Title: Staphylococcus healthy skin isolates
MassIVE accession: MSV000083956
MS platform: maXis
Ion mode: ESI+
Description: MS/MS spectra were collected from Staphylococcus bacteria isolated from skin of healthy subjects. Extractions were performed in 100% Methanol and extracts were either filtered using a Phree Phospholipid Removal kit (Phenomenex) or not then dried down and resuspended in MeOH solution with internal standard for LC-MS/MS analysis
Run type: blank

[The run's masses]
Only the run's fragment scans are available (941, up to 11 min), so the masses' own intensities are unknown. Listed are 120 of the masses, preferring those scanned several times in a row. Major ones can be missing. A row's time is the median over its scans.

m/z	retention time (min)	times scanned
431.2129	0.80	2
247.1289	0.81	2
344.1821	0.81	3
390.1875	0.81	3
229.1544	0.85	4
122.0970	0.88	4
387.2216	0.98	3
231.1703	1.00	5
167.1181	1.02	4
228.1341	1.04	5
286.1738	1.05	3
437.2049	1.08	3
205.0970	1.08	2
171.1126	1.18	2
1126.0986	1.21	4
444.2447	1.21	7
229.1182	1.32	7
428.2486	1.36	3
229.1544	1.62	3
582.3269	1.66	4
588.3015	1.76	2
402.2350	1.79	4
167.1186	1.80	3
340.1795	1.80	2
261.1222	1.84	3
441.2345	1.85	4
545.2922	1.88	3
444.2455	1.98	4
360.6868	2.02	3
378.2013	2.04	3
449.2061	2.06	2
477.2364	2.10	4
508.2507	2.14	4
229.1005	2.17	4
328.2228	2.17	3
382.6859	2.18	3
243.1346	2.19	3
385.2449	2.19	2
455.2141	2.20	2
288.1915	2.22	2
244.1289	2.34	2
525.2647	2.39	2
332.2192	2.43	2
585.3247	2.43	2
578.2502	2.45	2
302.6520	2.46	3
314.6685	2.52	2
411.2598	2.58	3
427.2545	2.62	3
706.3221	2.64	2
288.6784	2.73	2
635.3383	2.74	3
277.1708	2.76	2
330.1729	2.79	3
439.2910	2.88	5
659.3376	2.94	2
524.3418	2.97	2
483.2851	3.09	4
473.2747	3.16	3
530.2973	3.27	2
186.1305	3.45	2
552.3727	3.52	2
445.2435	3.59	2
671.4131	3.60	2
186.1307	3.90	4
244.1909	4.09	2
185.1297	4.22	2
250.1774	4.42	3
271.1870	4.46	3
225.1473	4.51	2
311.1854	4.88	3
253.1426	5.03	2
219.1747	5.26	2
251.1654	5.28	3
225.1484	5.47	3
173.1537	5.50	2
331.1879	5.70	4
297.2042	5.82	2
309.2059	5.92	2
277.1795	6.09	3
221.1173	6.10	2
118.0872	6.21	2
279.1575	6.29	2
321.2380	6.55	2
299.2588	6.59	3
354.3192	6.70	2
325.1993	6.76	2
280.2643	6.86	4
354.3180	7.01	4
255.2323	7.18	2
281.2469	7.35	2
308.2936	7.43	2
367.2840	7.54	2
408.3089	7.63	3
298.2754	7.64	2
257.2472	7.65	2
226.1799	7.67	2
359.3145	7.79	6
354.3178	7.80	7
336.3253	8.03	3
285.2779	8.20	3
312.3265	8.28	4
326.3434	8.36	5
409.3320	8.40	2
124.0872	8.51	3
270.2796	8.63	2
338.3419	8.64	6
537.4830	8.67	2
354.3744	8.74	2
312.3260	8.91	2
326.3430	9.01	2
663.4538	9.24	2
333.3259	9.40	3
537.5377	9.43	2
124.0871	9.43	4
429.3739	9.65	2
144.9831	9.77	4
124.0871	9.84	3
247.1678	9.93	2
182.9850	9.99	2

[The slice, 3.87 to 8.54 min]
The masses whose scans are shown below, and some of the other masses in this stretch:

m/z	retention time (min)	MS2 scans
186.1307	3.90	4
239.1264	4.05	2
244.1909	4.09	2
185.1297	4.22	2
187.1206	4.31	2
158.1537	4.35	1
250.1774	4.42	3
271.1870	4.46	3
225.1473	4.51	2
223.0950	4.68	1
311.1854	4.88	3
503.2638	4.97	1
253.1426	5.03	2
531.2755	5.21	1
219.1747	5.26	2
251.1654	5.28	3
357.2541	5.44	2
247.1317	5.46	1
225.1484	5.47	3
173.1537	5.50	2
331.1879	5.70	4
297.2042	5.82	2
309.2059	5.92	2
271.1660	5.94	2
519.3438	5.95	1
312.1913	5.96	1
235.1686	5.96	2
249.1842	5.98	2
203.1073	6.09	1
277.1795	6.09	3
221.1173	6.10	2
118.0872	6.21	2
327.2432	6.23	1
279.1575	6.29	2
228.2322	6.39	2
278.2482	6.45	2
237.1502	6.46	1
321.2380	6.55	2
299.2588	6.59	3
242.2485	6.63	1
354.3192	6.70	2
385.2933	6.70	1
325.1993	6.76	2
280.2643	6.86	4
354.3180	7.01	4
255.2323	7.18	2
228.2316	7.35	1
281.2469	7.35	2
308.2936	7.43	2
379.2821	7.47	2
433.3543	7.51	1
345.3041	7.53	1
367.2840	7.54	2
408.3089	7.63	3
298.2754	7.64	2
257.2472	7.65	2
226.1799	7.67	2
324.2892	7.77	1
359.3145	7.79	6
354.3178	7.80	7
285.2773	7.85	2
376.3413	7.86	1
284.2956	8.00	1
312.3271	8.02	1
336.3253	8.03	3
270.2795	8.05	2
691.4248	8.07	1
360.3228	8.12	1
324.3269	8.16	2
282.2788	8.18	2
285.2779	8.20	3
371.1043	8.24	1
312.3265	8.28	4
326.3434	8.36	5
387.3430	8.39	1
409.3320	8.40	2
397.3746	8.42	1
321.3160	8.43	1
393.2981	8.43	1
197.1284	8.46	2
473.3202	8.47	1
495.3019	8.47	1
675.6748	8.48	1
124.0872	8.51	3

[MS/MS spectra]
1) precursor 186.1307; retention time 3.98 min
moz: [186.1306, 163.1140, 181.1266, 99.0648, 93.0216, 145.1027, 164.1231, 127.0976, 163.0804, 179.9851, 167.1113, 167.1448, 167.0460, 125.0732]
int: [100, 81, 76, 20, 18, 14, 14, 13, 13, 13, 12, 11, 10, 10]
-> No annotation.

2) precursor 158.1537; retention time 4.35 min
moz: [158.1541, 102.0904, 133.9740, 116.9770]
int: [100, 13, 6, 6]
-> Ion C9H20NO+, likely [M+H]+ of C9H19NO; structure open.
Peak formulas, by exact mass: 158.1541 C9H20NO+ (precursor); 102.0904 C5H12NO+ (C4H8 lost)

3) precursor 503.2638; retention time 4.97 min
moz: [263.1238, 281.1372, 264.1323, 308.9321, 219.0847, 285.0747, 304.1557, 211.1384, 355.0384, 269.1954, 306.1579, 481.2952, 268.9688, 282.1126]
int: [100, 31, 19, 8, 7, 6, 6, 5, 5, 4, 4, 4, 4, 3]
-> Composition C26H40NaO8+; not identified further.
Peak formulas, by exact mass: 285.0747 C14H14NaO5+; 263.1238 C13H20NaO4+

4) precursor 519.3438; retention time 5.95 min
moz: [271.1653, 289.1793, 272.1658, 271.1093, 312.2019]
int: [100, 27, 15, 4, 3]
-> Composition C32H48NaO4+; not identified further.
Peak formulas, by exact mass: 271.1653 C16H24NaO2+

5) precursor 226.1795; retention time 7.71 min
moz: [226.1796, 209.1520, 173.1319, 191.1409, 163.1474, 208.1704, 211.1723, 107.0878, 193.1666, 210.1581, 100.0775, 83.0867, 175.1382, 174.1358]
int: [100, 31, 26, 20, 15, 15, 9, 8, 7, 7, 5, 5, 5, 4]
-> Composition C13H24NO2+; not identified further.
Peak formulas, by exact mass: 226.1796 C13H24NO2+ (precursor); 209.1520 C13H21O2+ (NH3 lost); 208.1704 C13H22NO+ (H2O lost); 191.1409 C13H19O+ (H2O + NH3 lost); 173.1319 C13H17+ (2 H2O + NH3 lost); 163.1474 C12H19+ (CH5NO2 lost); 83.0867 C6H11+ (C7H13NO2 lost)

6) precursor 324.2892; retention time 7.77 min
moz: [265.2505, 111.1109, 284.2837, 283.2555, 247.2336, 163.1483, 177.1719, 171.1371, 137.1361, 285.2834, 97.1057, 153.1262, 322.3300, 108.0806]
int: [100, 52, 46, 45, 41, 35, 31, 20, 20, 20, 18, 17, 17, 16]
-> Best ion formula, uncertain: C20H38NO2+. Much of the strong signal is not assigned to this ion.

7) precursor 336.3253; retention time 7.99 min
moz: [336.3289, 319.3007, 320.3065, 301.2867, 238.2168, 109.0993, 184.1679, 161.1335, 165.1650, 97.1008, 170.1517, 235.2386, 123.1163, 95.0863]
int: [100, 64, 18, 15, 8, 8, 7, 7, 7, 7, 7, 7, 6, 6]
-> Best ion formula, uncertain: C22H42NO+.
Peak formulas, by exact mass: 336.3289 C22H42NO+ (precursor); 319.3007 C22H39O+ (NH3 lost); 301.2867 C22H37+ (H2O + NH3 lost); 238.2168 C15H28NO+ (C7H14 lost); 184.1679 C11H22NO+ (C11H20 lost); 170.1517 C10H20NO+ (C12H22 lost); 165.1650 C12H21+ (C10H21NO lost); 161.1335 C12H17+; 123.1163 C9H15+; 109.0993 C8H13+; 97.1008 C7H13+; 95.0863 C7H11+

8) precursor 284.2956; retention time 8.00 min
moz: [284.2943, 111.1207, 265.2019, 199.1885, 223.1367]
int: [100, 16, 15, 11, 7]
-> Best ion formula, uncertain: C18H38NO+.

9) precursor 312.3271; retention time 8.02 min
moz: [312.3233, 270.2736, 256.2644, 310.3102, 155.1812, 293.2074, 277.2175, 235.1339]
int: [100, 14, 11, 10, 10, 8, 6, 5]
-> Best ion formula, uncertain: C20H42NO+. A better scan would help confirm this.

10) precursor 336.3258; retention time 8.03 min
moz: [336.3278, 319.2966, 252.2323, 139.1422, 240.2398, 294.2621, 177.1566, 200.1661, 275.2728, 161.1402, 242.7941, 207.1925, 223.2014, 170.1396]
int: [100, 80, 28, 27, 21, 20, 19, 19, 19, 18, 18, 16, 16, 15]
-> Best ion formula, uncertain: C22H42NO+.

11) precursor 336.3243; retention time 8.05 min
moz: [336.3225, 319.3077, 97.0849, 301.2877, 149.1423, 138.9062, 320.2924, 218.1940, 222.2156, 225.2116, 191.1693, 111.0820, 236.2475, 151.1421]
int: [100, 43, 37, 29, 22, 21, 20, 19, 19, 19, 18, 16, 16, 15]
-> Best ion formula, uncertain: C22H42NO+. A better scan would help confirm this. Much of the strong signal is not assigned to this ion.

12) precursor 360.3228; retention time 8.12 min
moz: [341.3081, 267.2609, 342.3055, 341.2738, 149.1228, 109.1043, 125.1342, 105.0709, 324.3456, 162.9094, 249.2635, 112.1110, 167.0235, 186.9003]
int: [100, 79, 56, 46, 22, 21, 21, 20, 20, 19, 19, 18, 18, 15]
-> Best ion formula, uncertain: C22H43NNaO+. Another ion of the same compound would help confirm this. Much of the strong signal is not assigned to this ion.

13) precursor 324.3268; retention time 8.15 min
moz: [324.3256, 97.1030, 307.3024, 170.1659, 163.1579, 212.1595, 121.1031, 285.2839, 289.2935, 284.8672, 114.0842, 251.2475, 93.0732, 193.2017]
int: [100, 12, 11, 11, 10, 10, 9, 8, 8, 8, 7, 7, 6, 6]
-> Best ion formula, uncertain: C21H42NO+. A better scan would help confirm this.

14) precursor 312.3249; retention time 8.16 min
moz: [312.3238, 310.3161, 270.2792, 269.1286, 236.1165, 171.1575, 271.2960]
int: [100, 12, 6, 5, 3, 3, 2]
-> Best ion formula, uncertain: C20H42NO+. A better scan would help confirm this.

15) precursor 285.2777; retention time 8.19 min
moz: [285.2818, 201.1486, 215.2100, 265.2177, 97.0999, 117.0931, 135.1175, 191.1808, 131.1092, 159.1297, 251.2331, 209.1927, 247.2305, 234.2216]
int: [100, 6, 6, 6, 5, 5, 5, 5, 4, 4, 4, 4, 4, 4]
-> Composition C18H37O2+; not identified further. A better scan would help confirm this.

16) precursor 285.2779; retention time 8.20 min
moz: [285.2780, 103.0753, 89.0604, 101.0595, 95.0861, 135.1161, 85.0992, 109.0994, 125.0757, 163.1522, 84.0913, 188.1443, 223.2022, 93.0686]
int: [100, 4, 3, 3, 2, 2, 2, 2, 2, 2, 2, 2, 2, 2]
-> Composition C18H37O2+; not identified further.

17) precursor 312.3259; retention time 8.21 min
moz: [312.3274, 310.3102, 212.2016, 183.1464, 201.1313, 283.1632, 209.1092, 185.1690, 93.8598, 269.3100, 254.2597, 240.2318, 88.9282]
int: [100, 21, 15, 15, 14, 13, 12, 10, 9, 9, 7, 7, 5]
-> Best ion formula, uncertain: C20H42NO+. A better scan would help confirm this.

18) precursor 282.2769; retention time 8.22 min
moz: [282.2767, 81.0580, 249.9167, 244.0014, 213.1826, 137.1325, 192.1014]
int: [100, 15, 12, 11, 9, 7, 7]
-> Best ion formula, uncertain: C18H36NO+. A better scan would help confirm this.

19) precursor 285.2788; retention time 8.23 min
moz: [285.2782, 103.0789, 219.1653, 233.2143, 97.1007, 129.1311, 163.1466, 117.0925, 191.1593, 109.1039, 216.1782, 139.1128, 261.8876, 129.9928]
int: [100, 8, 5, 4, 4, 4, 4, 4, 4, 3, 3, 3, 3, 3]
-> Composition C18H37O2+; not identified further. A better scan would help confirm this.

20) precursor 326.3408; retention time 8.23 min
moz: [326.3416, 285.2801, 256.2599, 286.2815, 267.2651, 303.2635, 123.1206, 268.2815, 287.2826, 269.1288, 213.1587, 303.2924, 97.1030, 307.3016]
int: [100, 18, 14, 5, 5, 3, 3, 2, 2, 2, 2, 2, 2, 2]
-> Best ion formula, uncertain: C21H44NO+. A better scan would help confirm this.

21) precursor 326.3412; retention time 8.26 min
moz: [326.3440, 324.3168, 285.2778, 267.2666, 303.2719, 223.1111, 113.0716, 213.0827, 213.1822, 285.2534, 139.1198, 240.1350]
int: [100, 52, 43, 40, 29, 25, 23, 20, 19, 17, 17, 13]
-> Best ion formula, uncertain: C21H44NO+. A better scan would help confirm this. Much of the strong signal is not assigned to this ion.

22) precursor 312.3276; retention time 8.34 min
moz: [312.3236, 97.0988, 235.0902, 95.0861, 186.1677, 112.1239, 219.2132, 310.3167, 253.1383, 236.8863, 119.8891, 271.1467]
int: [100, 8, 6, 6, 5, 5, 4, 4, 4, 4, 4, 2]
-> Best ion formula, uncertain: C20H42NO+. A better scan would help confirm this.

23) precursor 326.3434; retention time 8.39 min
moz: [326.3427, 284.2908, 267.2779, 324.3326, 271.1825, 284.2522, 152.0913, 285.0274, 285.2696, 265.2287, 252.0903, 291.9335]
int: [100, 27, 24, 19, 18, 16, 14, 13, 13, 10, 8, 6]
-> Best ion formula, uncertain: C21H44NO+. A better scan would help confirm this.

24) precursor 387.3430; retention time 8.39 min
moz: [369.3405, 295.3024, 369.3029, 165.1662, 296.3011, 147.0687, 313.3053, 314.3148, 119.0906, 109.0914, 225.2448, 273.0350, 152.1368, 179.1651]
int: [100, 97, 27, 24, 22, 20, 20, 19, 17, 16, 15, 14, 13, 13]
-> Best ion formula, uncertain: C23H47O4+. Much of the strong signal is not assigned to this ion.

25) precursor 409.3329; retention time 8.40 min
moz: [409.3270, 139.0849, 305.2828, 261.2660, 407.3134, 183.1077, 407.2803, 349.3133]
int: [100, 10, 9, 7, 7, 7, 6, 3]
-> Best ion formula, uncertain: C23H46NaO4+. Another ion of the same compound would help confirm this.

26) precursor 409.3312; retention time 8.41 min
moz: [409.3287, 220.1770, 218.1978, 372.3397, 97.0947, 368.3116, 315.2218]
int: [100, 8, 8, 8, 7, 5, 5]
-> Composition C23H46NaO4+; not identified further. Another ion of the same compound would help confirm this.

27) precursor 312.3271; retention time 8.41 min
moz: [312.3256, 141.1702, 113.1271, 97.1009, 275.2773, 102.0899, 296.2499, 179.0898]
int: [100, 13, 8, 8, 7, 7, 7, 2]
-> Best ion formula, uncertain: C20H42NO+. A better scan would help confirm this.

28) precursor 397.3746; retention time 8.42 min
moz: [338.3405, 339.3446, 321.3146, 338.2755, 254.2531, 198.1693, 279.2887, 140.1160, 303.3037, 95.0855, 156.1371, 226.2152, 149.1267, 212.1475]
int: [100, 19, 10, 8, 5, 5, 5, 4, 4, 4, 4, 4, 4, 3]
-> Best ion formula, uncertain: C24H49N2O2+. A better scan would help confirm this.
Chance of each structure for C24H48N2O2 [M+H]+: N-(20-acetamidoicosyl)acetamide, CC(=O)NCCCCCCCCCCCCCCCCCCCCNC(C)=O: 0.08; CCCCCCCCCCCCCCCCCC(=O)NCCCCNC(C)=O (in silico): 0.06; none of these: 0.86
Peak formulas, by exact mass: 338.3405 C22H44NO+ (C2H5NO lost); 321.3146 C22H41O+ (C2H8N2O lost)

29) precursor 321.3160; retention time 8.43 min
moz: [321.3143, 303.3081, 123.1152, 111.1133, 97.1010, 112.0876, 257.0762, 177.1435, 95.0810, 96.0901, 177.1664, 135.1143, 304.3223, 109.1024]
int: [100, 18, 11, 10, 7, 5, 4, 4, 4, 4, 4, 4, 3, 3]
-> Ion C22H41O+, likely [M+H]+ of C22H40O; structure open.

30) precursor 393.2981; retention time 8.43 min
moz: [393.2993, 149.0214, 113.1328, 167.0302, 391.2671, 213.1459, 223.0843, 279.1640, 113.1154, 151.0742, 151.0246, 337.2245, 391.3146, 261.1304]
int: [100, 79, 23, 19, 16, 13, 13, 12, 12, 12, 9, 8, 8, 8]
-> Best ion formula, uncertain: C24H41O4+.
Peak formulas, by exact mass: 393.2993 C24H41O4+ (precursor); 213.1459 C12H21O3+ (C12H20O lost); 151.0742 C9H11O2+; 149.0214 C8H5O3+; 113.1328 C8H17+

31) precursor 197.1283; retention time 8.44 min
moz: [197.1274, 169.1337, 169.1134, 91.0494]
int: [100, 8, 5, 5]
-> Ion C10H17N2O2+, likely [M+H]+ of C10H16N2O2; structure open.
Peak formulas, by exact mass: 197.1274 C10H17N2O2+ (precursor); 169.1337 C9H17N2O+ (CO lost); 91.0494 C2H7N2O2+ (C8H10 lost)

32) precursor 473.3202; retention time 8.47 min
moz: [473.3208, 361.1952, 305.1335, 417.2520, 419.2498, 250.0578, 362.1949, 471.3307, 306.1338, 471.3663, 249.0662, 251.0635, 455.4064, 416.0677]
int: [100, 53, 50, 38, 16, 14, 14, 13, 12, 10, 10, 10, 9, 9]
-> Composition C29H46O3P+; not identified further. A better scan would help confirm this.

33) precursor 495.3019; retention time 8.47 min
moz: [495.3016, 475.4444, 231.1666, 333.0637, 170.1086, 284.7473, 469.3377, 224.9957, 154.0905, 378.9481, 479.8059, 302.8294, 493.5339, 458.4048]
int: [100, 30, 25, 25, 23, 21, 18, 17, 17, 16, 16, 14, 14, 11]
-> Best ion formula, uncertain: C29H45NaO3P+. Another ion of the same compound would help confirm this.

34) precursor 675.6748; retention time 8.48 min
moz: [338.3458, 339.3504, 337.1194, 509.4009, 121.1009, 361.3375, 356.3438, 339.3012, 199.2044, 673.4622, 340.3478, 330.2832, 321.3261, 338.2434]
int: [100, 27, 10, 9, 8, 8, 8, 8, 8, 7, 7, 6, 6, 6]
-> Composition C44H87N2O2+; not identified further. A better scan would help confirm this. Much of the strong signal is not assigned to this ion.

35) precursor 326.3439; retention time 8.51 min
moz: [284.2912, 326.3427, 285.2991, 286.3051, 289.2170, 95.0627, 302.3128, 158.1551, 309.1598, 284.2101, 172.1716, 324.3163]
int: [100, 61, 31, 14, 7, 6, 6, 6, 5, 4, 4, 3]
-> Best ion formula, uncertain: C21H44NO+.
Chance of each structure for C21H43NO [M+H]+: N-propan-2-yloctadecanamide, CCCCCCCCCCCCCCCCCC(=O)NC(C)C: 0.08; 16-methyl-N-propan-2-ylheptadecanamide, CC(C)CCCCCCCCCCCCCCC(=O)NC(C)C: 0.05; none of these: 0.87
Peak formulas, by exact mass: 326.3427 C21H44NO+ (precursor); 284.2912 C18H38NO+ (C3H6 lost); 158.1551 C9H20NO+ (C12H24 lost)

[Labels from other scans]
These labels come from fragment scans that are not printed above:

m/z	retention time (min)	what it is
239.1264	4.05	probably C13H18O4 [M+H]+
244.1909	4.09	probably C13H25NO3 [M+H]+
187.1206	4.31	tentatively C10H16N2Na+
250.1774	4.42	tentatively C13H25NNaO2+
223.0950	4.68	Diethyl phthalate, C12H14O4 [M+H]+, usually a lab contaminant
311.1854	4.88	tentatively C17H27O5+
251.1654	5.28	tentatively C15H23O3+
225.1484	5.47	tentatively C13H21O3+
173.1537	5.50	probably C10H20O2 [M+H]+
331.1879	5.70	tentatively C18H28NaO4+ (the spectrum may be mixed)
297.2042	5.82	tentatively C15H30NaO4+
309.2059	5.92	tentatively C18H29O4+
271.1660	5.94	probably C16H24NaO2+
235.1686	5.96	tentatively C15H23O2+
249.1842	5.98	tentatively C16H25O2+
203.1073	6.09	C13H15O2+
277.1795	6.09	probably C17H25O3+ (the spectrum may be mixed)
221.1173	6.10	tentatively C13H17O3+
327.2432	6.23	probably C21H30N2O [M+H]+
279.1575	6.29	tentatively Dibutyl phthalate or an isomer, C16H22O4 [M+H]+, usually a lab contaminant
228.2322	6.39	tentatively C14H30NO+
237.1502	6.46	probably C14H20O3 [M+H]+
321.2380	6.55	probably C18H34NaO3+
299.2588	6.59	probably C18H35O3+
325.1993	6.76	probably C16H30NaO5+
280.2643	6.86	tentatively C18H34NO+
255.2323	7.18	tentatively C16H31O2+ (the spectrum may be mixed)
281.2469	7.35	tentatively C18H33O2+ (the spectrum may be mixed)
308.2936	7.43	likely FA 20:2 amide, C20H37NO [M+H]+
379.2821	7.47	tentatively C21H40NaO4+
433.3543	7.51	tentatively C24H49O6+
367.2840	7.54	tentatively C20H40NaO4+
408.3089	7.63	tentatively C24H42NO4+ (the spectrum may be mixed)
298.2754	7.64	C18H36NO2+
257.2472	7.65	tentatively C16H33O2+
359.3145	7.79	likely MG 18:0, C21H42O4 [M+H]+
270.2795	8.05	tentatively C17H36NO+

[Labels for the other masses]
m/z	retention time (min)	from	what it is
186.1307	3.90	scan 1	not assigned
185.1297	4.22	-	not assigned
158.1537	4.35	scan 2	probably C9H19NO [M+H]+
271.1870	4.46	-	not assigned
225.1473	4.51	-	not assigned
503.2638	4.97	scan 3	C26H40NaO8+
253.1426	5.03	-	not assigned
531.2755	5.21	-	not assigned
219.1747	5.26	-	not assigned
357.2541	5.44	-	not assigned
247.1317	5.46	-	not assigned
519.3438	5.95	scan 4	C32H48NaO4+
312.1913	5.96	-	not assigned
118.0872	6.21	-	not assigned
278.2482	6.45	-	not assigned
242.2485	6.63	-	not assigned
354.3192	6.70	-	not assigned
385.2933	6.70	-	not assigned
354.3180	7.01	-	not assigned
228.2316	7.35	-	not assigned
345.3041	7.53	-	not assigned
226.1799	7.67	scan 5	C13H24NO2+
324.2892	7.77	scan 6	tentatively C20H38NO2+ (the spectrum may be mixed)
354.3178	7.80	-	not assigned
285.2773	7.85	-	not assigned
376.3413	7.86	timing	probably [M+NH4]+ of the molecule that gives 359.3145 (likely MG 18:0)
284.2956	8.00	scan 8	tentatively C18H38NO+
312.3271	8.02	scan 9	tentatively C20H42NO+
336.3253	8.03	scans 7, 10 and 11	tentatively C22H42NO+
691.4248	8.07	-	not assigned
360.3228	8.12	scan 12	tentatively C22H43NNaO+ (the spectrum may be mixed)
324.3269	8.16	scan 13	tentatively C21H42NO+
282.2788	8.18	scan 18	tentatively C18H36NO+
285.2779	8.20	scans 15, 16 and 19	probably C18H37O2+
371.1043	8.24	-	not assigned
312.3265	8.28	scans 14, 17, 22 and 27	tentatively C20H42NO+
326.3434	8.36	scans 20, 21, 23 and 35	tentatively C21H44NO+
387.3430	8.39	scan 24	tentatively C23H47O4+ (the spectrum may be mixed)
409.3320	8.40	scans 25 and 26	tentatively C23H46NaO4+
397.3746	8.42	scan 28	tentatively C24H49N2O2+
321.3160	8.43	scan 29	probably C22H40O [M+H]+
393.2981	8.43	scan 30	tentatively C24H41O4+
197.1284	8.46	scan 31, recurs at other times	probably C10H16N2O2 [M+H]+ (perhaps background, or a peak's tail)
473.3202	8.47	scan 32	probably C29H46O3P+
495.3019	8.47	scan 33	tentatively C29H45NaO3P+
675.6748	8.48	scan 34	probably C44H87N2O2+ (the spectrum may be mixed)
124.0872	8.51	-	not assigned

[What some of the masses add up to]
- At 7.79 min, 2 masses probably come from one molecule, likely MG 18:0 (C21H42O4): 359.3145 [M+H]+ and 376.3413 [M+NH4]+.